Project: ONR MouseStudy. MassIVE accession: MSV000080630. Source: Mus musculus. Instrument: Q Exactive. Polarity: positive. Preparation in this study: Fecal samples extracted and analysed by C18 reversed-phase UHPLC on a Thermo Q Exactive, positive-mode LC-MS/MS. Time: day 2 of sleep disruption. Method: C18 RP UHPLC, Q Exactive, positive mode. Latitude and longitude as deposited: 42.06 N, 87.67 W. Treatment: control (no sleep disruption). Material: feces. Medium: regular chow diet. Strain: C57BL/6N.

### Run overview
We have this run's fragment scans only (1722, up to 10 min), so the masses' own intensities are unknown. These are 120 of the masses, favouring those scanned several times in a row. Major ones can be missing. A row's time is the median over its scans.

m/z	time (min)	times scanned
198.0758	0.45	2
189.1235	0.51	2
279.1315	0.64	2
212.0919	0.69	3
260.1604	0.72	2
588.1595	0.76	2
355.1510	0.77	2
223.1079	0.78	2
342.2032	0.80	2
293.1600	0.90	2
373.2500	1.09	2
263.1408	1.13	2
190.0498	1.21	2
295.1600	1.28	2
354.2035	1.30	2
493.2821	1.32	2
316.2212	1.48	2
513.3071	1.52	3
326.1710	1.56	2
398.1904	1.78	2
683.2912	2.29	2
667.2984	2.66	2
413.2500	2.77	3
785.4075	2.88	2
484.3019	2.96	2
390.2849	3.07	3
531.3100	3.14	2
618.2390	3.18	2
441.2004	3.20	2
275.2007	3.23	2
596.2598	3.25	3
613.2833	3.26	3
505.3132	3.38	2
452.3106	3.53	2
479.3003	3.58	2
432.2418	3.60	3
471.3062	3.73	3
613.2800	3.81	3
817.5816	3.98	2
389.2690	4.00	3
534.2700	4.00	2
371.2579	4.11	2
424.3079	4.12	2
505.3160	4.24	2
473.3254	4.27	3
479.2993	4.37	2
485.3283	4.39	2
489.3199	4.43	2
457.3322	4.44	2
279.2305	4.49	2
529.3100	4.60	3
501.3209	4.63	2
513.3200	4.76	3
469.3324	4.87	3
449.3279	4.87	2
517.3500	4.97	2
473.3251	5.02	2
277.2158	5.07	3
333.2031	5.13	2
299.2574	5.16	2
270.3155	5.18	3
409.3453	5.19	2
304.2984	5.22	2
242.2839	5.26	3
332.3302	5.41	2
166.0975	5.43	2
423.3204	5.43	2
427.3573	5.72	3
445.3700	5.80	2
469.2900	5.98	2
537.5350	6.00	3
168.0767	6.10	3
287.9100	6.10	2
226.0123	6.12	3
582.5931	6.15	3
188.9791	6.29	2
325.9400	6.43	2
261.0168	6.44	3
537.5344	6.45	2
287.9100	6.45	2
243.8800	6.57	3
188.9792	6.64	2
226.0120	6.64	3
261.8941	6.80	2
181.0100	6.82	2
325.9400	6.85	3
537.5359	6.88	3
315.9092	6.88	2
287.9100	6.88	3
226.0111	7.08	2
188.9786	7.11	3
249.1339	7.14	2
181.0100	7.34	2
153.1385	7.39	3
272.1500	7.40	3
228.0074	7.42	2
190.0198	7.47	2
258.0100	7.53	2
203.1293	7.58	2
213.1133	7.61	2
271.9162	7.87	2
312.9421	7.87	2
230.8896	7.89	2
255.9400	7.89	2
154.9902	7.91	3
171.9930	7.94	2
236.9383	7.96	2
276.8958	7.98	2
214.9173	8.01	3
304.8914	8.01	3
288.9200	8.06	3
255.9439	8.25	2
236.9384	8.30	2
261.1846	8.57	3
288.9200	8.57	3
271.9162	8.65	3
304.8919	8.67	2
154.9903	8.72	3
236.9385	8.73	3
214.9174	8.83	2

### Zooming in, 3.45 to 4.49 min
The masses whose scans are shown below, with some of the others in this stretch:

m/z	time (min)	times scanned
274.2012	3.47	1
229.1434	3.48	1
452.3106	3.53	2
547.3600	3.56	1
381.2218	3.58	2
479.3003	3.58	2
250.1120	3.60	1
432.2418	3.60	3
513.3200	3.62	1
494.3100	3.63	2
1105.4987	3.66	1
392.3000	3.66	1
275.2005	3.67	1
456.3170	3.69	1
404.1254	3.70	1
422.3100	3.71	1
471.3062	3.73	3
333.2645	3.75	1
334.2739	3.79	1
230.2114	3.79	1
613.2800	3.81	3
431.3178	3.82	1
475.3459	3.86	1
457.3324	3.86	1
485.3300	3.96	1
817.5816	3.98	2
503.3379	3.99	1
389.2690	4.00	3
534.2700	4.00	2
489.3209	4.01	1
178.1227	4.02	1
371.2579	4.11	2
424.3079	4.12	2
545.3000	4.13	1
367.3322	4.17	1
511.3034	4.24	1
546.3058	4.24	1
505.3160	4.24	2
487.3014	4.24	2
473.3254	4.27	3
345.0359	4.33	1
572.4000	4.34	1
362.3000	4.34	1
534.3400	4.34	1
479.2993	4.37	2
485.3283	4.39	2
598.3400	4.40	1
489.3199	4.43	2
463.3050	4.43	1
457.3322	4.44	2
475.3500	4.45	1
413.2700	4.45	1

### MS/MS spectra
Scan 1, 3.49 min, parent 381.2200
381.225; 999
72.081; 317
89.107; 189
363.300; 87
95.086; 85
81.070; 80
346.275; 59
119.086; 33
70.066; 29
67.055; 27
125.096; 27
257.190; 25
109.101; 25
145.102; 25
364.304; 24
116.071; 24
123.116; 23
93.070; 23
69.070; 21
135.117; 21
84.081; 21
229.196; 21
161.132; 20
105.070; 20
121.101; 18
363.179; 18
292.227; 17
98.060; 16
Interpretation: Fragments with one fitting formula: 161.132 C12H17+, 145.102 C11H13+, 135.117 C10H15+, 123.116 C9H15+, 119.086 C9H11+, 116.071 C5H10NO2+, 109.101 C8H13+, 105.070 C8H9+, 95.086 C7H11+, 93.070 C7H9+, 89.107 C4H13N2+, 84.081 C5H10N+, 81.070 C6H9+, 72.081 C4H10N+, 70.066 C4H8N+, 69.070 C5H9+, 67.055 C5H7+. Candidate ion formulas, none certain: C20H33N2O3S+, score 0.16.

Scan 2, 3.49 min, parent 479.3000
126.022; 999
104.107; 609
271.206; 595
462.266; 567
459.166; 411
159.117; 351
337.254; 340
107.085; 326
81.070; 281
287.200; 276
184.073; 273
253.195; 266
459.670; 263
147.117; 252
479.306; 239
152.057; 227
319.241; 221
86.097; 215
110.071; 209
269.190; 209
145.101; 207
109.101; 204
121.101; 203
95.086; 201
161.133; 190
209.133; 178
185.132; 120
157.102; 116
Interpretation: Fragments with one fitting formula: 161.133 C12H17+, 159.117 C12H15+, 157.102 C12H13+, 147.117 C11H15+, 145.101 C11H13+, 121.101 C9H13+, 109.101 C8H13+, 107.085 C8H11+, 104.107 C5H14NO+, 95.086 C7H11+, 86.097 C5H12N+, 81.070 C6H9+.

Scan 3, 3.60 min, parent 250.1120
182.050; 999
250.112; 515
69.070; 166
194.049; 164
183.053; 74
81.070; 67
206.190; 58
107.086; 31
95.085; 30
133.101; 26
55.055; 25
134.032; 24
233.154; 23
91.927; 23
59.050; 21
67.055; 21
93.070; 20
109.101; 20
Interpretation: [M+H]+ of C11H15N5S; best candidate, uncertain: N-(3-methylbut-2-enyl)-2-methylsulfanyl-7H-purin-6-amine, CSc1nc(NCC=C(C)C)c2[nH]cnc2n1. (p = 0.59).
Chance of each structure for C11H15N5S [M+H]+: N-(3-methylbut-2-enyl)-2-methylsulfanyl-7H-purin-6-amine, CSc1nc(NCC=C(C)C)c2[nH]cnc2n1 (59%); something else (41%)
Fragment ions: 250.112 = C11H16N5S+ (precursor); 194.049 = C7H8N5S+; 182.050 = C6H8N5S+; 81.070 = C6H9+; 69.070 = C5H9+

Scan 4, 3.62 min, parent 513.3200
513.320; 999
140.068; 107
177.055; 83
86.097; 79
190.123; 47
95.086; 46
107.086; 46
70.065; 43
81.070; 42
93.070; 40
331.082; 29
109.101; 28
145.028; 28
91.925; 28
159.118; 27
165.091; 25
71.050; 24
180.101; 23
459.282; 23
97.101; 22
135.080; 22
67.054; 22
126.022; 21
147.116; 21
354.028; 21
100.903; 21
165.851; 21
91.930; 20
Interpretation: Fragments with one fitting formula: 159.118 C12H15+, 109.101 C8H13+, 107.086 C8H11+, 97.101 C7H13+, 95.086 C7H11+, 93.070 C7H9+, 86.097 C5H12N+, 81.070 C6H9+, 70.065 C4H8N+, 67.054 C5H7+.

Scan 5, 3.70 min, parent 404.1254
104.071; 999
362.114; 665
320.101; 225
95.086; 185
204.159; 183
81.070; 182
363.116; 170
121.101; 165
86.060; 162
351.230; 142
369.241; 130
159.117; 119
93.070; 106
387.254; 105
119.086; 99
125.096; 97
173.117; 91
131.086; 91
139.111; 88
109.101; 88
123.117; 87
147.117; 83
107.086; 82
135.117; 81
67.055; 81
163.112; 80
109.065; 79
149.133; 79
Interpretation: Precursor loses C2H2O to 362.114. Fragments with one fitting formula: 159.117 C12H15+, 149.133 C11H17+, 147.117 C11H15+, 135.117 C10H15+, 131.086 C10H11+, 123.117 C9H15+, 121.101 C9H13+, 119.086 C9H11+, 109.101 C8H13+, 107.086 C8H11+, 104.071 C4H10NO2+, 95.086 C7H11+, 93.070 C7H9+, 86.060 C4H8NO+, 81.070 C6H9+, 67.055 C5H7+.

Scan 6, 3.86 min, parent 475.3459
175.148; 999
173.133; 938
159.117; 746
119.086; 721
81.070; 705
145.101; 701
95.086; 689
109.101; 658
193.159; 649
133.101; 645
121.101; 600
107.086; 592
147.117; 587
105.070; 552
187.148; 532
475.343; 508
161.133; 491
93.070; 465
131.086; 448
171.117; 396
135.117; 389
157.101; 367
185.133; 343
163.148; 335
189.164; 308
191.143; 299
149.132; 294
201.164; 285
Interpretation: Fragments with one fitting formula: 173.133 C13H17+, 171.117 C13H15+, 163.148 C12H19+, 161.133 C12H17+, 159.117 C12H15+, 157.101 C12H13+, 149.132 C11H17+, 147.117 C11H15+, 145.101 C11H13+, 135.117 C10H15+, 133.101 C10H13+, 131.086 C10H11+, 121.101 C9H13+, 119.086 C9H11+, 109.101 C8H13+, 107.086 C8H11+, 105.070 C8H9+, 95.086 C7H11+, 93.070 C7H9+, 81.070 C6H9+. Candidate ion formulas, none certain: C26H51O5S+, score 0.11.

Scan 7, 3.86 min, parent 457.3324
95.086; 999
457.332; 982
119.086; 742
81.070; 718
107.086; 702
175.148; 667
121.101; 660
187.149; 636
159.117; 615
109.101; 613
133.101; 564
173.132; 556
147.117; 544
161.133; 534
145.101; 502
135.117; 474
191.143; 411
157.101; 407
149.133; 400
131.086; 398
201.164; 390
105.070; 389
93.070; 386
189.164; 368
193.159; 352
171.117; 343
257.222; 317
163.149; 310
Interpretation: Fragments with one fitting formula: 173.132 C13H17+, 171.117 C13H15+, 163.149 C12H19+, 161.133 C12H17+, 159.117 C12H15+, 157.101 C12H13+, 149.133 C11H17+, 147.117 C11H15+, 145.101 C11H13+, 135.117 C10H15+, 133.101 C10H13+, 131.086 C10H11+, 121.101 C9H13+, 119.086 C9H11+, 109.101 C8H13+, 107.086 C8H11+, 105.070 C8H9+, 95.086 C7H11+, 93.070 C7H9+, 81.070 C6H9+.

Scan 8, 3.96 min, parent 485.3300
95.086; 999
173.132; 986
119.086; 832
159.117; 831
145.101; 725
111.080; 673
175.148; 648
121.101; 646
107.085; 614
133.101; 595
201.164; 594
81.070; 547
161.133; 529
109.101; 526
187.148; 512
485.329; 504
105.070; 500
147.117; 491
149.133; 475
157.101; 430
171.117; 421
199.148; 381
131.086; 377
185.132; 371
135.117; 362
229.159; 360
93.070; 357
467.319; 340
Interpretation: Ion C30H45O5+, likely [M+H]+ of C30H44O5; structure open. (p = 0.84).
Fragment ions: 485.329 = C30H45O5+ (precursor); 467.319 = C30H43O4+; 229.159 = C16H21O+; 201.164 = C15H21+; 199.148 = C15H19+; 187.148 = C14H19+; 185.132 = C14H17+; 175.148 = C13H19+; 173.132 = C13H17+; 171.117 = C13H15+; 161.133 = C12H17+; 159.117 = C12H15+; 157.101 = C12H13+; 149.133 = C11H17+; 147.117 = C11H15+; 145.101 = C11H13+; 135.117 = C10H15+; 133.101 = C10H13+; 131.086 = C10H11+; 121.101 = C9H13+; 119.086 = C9H11+; 111.080 = C7H11O+; 109.101 = C8H13+; 107.085 = C8H11+; 105.070 = C8H9+; 95.086 = C7H11+; 93.070 = C7H9+; 81.070 = C6H9+

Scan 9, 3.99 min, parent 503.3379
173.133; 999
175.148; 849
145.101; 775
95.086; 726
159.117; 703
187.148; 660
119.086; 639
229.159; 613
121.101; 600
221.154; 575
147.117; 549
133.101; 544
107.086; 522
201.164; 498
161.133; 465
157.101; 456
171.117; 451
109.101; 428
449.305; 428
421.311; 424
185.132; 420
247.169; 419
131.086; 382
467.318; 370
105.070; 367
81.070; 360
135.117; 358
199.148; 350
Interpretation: Tentatively ilexgeninA, CC1CCC2(C(=O)O)CCC3(C)C(=CCC4C5(C)CCC(O)C(C)(C(=O)O)C5CCC43C)C2C1(C)O or a related isomer (C30H46O6, [M+H]+). (p = 0.55). Class: Prenol lipids.
Fragment ions: 467.318 = C30H43O4+; 449.305 = C30H41O3+; 421.311 = C29H41O2+; 247.169 = C16H23O2+; 229.159 = C16H21O+; 221.154 = C14H21O2+; 201.164 = C15H21+; 199.148 = C15H19+; 187.148 = C14H19+; 185.132 = C14H17+; 175.148 = C13H19+; 173.133 = C13H17+; 171.117 = C13H15+; 161.133 = C12H17+; 159.117 = C12H15+; 157.101 = C12H13+; 147.117 = C11H15+; 145.101 = C11H13+; 135.117 = C10H15+; 133.101 = C10H13+; 131.086 = C10H11+; 121.101 = C9H13+; 119.086 = C9H11+; 109.101 = C8H13+; 107.086 = C8H11+; 105.070 = C8H9+; 95.086 = C7H11+; 81.070 = C6H9+

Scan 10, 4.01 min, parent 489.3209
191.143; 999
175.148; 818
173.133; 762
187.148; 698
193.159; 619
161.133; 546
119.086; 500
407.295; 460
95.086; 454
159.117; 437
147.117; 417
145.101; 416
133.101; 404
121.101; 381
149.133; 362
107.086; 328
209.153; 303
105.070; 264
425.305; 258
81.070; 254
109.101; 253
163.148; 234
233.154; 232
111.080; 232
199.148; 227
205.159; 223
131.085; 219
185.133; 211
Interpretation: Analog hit: ilexgeninA | CC1CCC2(C(=O)O)CCC3(C)C(=CCC4C5(C)CCC(O)C(C)(C(=O)O)C5CCC43C)C2C1(C)O | [M+H]+ | delta -14.0157 | -CH2. Likely C29H44O6, observed as [M+H]+. The link is tentative.
Fragment ions: 425.305 = C28H41O3+; 407.295 = C28H39O2+; 233.154 = C15H21O2+; 205.159 = C14H21O+; 199.148 = C15H19+; 193.159 = C13H21O+; 187.148 = C14H19+; 185.133 = C14H17+; 175.148 = C13H19+; 173.133 = C13H17+; 163.148 = C12H19+; 161.133 = C12H17+; 159.117 = C12H15+; 149.133 = C11H17+; 147.117 = C11H15+; 145.101 = C11H13+; 133.101 = C10H13+; 131.085 = C10H11+; 121.101 = C9H13+; 119.086 = C9H11+; 109.101 = C8H13+; 107.086 = C8H11+; 105.070 = C8H9+; 95.086 = C7H11+; 81.070 = C6H9+

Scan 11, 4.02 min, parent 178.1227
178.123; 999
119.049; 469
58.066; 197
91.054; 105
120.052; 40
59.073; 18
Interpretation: The ion is C11H16NO+. (p = 1.00). Class: Benzene and substituted derivatives.
Chance of each structure for C11H16NO [M]+: (3-formylphenyl)methyl-trimethylazanium, C[N+](C)(C)Cc1cccc(C=O)c1 (34%); (2-formylphenyl)methyl-trimethylazanium, C[N+](C)(C)Cc1ccccc1C=O (27%); trimethyl(phenacyl)azanium, C[N+](C)(C)CC(=O)c1ccccc1 (16%); (4-formylphenyl)methyl-trimethylazanium, C[N+](C)(C)Cc1ccc(C=O)cc1 (4%); something else (19%)
Fragment ions: 178.123 = C11H16NO+ (precursor); 119.049 = C8H7O+; 91.054 = C7H7+; 58.066 = C3H8N+

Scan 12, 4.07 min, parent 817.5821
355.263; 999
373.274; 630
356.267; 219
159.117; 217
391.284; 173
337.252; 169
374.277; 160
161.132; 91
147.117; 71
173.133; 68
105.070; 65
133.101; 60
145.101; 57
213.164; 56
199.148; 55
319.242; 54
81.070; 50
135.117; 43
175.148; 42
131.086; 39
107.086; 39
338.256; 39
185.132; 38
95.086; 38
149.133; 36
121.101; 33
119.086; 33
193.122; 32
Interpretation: The ion is C48H81O10+. (p = 1.00). Class: Steroids and steroid derivatives.
Fragment ions: 391.284 = C24H39O4+; 373.274 = C24H37O3+; 355.263 = C24H35O2+; 337.252 = C24H33O+; 319.242 = C24H31+; 213.164 = C16H21+; 199.148 = C15H19+; 175.148 = C13H19+; 173.133 = C13H17+; 161.132 = C12H17+; 159.117 = C12H15+; 147.117 = C11H15+; 145.101 = C11H13+; 135.117 = C10H15+; 133.101 = C10H13+; 105.070 = C8H9+; 81.070 = C6H9+

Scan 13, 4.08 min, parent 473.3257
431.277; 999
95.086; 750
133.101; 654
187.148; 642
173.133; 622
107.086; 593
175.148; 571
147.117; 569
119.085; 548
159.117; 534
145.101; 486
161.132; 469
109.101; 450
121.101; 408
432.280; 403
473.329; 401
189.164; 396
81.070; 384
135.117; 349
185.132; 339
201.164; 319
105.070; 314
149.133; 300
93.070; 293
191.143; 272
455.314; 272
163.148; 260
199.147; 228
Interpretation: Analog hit: ilexgeninA | CC1CCC2(C(=O)O)CCC3(C)C(=CCC4C5(C)CCC(O)C(C)(C(=O)O)C5CCC43C)C2C1(C)O | [M+H]+ | delta -30.0106 | -CH2O. Formula C29H44O5, [M+H]+. Treat the relationship as a lead only.
Fragment ions: 473.329 = C29H45O5+ (precursor); 455.314 = C29H43O4+; 201.164 = C15H21+; 199.147 = C15H19+; 191.143 = C13H19O+; 189.164 = C14H21+; 187.148 = C14H19+; 185.132 = C14H17+; 175.148 = C13H19+; 173.133 = C13H17+; 163.148 = C12H19+; 161.132 = C12H17+; 159.117 = C12H15+; 149.133 = C11H17+; 147.117 = C11H15+; 145.101 = C11H13+; 135.117 = C10H15+; 133.101 = C10H13+; 121.101 = C9H13+; 119.085 = C9H11+; 109.101 = C8H13+; 107.086 = C8H11+; 105.070 = C8H9+; 95.086 = C7H11+; 93.070 = C7H9+; 81.070 = C6H9+

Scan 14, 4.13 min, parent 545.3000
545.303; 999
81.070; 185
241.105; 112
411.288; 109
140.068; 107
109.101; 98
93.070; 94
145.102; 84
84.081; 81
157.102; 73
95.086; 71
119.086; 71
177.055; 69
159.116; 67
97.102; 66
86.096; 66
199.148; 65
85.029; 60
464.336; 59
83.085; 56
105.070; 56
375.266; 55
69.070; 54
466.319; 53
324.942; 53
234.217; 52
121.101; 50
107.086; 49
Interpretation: Fragments with one fitting formula: 157.102 C12H13+, 145.102 C11H13+, 121.101 C9H13+, 119.086 C9H11+, 109.101 C8H13+, 107.086 C8H11+, 105.070 C8H9+, 97.102 C7H13+, 95.086 C7H11+, 93.070 C7H9+, 86.096 C5H12N+, 85.029 C4H5O2+, 84.081 C5H10N+, 83.085 C6H11+, 81.070 C6H9+, 69.070 C5H9+.

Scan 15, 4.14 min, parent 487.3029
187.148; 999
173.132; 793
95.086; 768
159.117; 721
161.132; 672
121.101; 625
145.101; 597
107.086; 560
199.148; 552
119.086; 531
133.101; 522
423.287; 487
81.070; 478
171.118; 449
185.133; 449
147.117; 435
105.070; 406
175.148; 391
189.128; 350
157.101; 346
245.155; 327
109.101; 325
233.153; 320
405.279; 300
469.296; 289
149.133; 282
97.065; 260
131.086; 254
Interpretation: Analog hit: ilexgeninA | CC1CCC2(C(=O)O)CCC3(C)C(=CCC4C5(C)CCC(O)C(C)(C(=O)O)C5CCC43C)C2C1(C)O | [M+H]+ | delta -16.0313 | -CH4. That gives C29H42O6 ([M+H]+). Treat the relationship as a lead only.
Fragment ions: 469.296 = C29H41O5+; 423.287 = C28H39O3+; 405.279 = C28H37O2+; 199.148 = C15H19+; 187.148 = C14H19+; 185.133 = C14H17+; 175.148 = C13H19+; 173.132 = C13H17+; 171.118 = C13H15+; 161.132 = C12H17+; 159.117 = C12H15+; 157.101 = C12H13+; 149.133 = C11H17+; 147.117 = C11H15+; 145.101 = C11H13+; 133.101 = C10H13+; 131.086 = C10H11+; 121.101 = C9H13+; 119.086 = C9H11+; 109.101 = C8H13+; 107.086 = C8H11+; 105.070 = C8H9+; 95.086 = C7H11+; 81.070 = C6H9+

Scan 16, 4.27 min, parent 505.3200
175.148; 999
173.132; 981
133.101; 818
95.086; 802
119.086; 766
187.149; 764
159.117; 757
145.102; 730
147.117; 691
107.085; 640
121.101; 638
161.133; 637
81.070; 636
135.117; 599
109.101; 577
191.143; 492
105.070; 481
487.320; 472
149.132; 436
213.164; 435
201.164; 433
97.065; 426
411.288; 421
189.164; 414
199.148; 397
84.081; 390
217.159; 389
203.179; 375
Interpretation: Fragments with one fitting formula: 173.132 C13H17+, 161.133 C12H17+, 159.117 C12H15+, 149.132 C11H17+, 147.117 C11H15+, 145.102 C11H13+, 135.117 C10H15+, 133.101 C10H13+, 121.101 C9H13+, 119.086 C9H11+, 109.101 C8H13+, 107.085 C8H11+, 105.070 C8H9+, 95.086 C7H11+, 84.081 C5H10N+, 81.070 C6H9+.

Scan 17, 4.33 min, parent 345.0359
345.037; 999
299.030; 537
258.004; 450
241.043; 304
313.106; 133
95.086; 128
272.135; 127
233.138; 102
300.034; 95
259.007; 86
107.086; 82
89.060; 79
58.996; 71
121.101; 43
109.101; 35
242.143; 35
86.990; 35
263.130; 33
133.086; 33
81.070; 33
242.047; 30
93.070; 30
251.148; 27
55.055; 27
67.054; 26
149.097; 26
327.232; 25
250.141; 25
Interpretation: Ion C16H13N2O3S2+, likely [M+H]+ of C16H12N2O3S2; structure open. (p = 0.90).
Chance of each structure for C16H12N2O3S2 [M+H]+: O=C(O)C1CSC(C2=NC3=CC(C=c4cc(O)ccc4=C3)S2)=N1 (8%); COc1ccc2c(ccc3nc(C4=NC(C(=O)O)CS4)sc32)c1 (in silico) (5%); something else (87%)
Fragment ions: 345.037 = C16H13N2O3S2+ (precursor); 299.030 = C15H11N2OS2+; 258.004 = C13H8NOS2+; 241.043 = C13H9N2OS+; 86.990 = C3H3OS+; 67.054 = C5H7+; 58.996 = C2H3S+; 55.055 = C4H7+

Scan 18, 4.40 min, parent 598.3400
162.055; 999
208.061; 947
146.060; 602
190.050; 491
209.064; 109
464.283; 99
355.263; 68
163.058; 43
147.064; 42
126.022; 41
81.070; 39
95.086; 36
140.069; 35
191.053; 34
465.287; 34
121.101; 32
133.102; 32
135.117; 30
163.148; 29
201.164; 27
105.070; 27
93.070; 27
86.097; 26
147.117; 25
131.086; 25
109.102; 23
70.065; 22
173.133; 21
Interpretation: Candidate ion formulas, none certain: C31H52NO8S+, score 0.21.

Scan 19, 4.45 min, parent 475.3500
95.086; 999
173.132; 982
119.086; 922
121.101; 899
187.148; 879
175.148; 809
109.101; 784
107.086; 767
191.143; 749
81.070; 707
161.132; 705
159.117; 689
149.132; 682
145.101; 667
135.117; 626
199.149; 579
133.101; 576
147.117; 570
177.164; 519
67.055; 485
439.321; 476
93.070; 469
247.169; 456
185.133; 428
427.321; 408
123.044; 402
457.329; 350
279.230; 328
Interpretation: Fragments with one fitting formula: 173.132 C13H17+, 161.132 C12H17+, 159.117 C12H15+, 149.132 C11H17+, 147.117 C11H15+, 145.101 C11H13+, 135.117 C10H15+, 133.101 C10H13+, 121.101 C9H13+, 119.086 C9H11+, 109.101 C8H13+, 107.086 C8H11+, 95.086 C7H11+, 93.070 C7H9+, 81.070 C6H9+, 67.055 C5H7+. Candidate ion formulas, none certain: C28H47N2O4+, score 0.14.

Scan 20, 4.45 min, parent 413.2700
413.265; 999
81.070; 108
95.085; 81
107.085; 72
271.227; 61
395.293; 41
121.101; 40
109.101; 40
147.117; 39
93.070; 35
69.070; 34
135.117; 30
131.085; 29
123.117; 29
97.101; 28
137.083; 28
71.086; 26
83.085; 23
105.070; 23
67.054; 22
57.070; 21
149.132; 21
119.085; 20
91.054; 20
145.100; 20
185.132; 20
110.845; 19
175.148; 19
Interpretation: Fragments with one fitting formula: 149.132 C11H17+, 147.117 C11H15+, 135.117 C10H15+, 131.085 C10H11+, 123.117 C9H15+, 121.101 C9H13+, 119.085 C9H11+, 109.101 C8H13+, 107.085 C8H11+, 105.070 C8H9+, 97.101 C7H13+, 95.085 C7H11+, 93.070 C7H9+, 91.054 C7H7+, 83.085 C6H11+, 81.070 C6H9+, 71.086 C5H11+, 69.070 C5H9+, 67.054 C5H7+, 57.070 C4H9+. Candidate ion formulas, none certain: C26H37O4+, score 0.36; C27H33N4+, score 0.10; C23H41O4S+, score 0.09.

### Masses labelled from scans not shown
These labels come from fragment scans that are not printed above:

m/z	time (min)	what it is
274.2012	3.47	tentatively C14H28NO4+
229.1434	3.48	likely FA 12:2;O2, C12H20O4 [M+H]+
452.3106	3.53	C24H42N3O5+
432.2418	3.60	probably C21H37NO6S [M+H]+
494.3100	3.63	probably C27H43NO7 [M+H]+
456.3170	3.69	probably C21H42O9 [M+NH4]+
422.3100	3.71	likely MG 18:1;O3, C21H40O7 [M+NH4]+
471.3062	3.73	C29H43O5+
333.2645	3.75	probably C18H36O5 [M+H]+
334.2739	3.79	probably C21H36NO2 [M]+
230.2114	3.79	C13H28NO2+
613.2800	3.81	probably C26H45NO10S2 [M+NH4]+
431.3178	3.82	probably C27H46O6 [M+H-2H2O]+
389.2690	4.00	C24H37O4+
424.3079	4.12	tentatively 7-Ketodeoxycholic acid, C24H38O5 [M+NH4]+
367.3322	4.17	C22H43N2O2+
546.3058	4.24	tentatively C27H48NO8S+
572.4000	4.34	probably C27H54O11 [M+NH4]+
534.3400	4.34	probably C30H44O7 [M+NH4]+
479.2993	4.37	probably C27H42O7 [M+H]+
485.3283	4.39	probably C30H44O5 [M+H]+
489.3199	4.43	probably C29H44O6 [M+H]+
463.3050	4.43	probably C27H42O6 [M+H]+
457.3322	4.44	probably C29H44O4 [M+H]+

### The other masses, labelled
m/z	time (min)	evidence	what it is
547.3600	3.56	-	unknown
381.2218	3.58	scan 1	unknown
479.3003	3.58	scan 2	unknown
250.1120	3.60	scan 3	tentatively N-(3-methylbut-2-enyl)-2-methylsulfanyl-7H-purin-6-amine, C11H15N5S [M+H]+
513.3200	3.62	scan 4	unknown
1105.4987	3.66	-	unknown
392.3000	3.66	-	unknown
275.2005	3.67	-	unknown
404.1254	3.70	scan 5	unknown
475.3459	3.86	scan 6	unknown
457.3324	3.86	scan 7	unknown
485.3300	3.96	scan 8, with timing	probably [M+H-H2O]+ of the molecule that gives 503.3379 (tentatively ilexgeninA or an isomer)
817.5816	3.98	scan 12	C48H81O10+
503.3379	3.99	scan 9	tentatively ilexgeninA or an isomer, C30H46O6 [M+H]+
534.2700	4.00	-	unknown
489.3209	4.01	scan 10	probably C29H44O6 [M+H]+
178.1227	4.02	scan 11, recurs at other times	C11H16NO+ (perhaps background, or a peak's tail)
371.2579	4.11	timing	probably [M+H-2H2O]+ of the molecule that gives 424.3079 (tentatively 7-Ketodeoxycholic acid)
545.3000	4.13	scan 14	unknown
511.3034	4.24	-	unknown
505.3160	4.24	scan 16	unknown
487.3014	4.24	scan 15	probably C29H42O6 [M+H]+
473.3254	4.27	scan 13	probably C29H44O5 [M+H]+
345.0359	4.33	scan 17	probably C16H12N2O3S2 [M+H]+
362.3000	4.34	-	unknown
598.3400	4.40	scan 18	unknown
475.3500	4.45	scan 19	unknown
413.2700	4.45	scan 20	unknown

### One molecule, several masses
- At 3.99 min, 2 masses probably come from one molecule, tentatively ilexgeninA or an isomer (C30H46O6): 503.3379 [M+H]+ and 485.3300 [M+H-H2O]+.
- At 4.12 min, 2 masses probably come from one molecule, tentatively 7-Ketodeoxycholic acid (C24H38O5): 424.3079 [M+NH4]+ and 371.2579 [M+H-2H2O]+.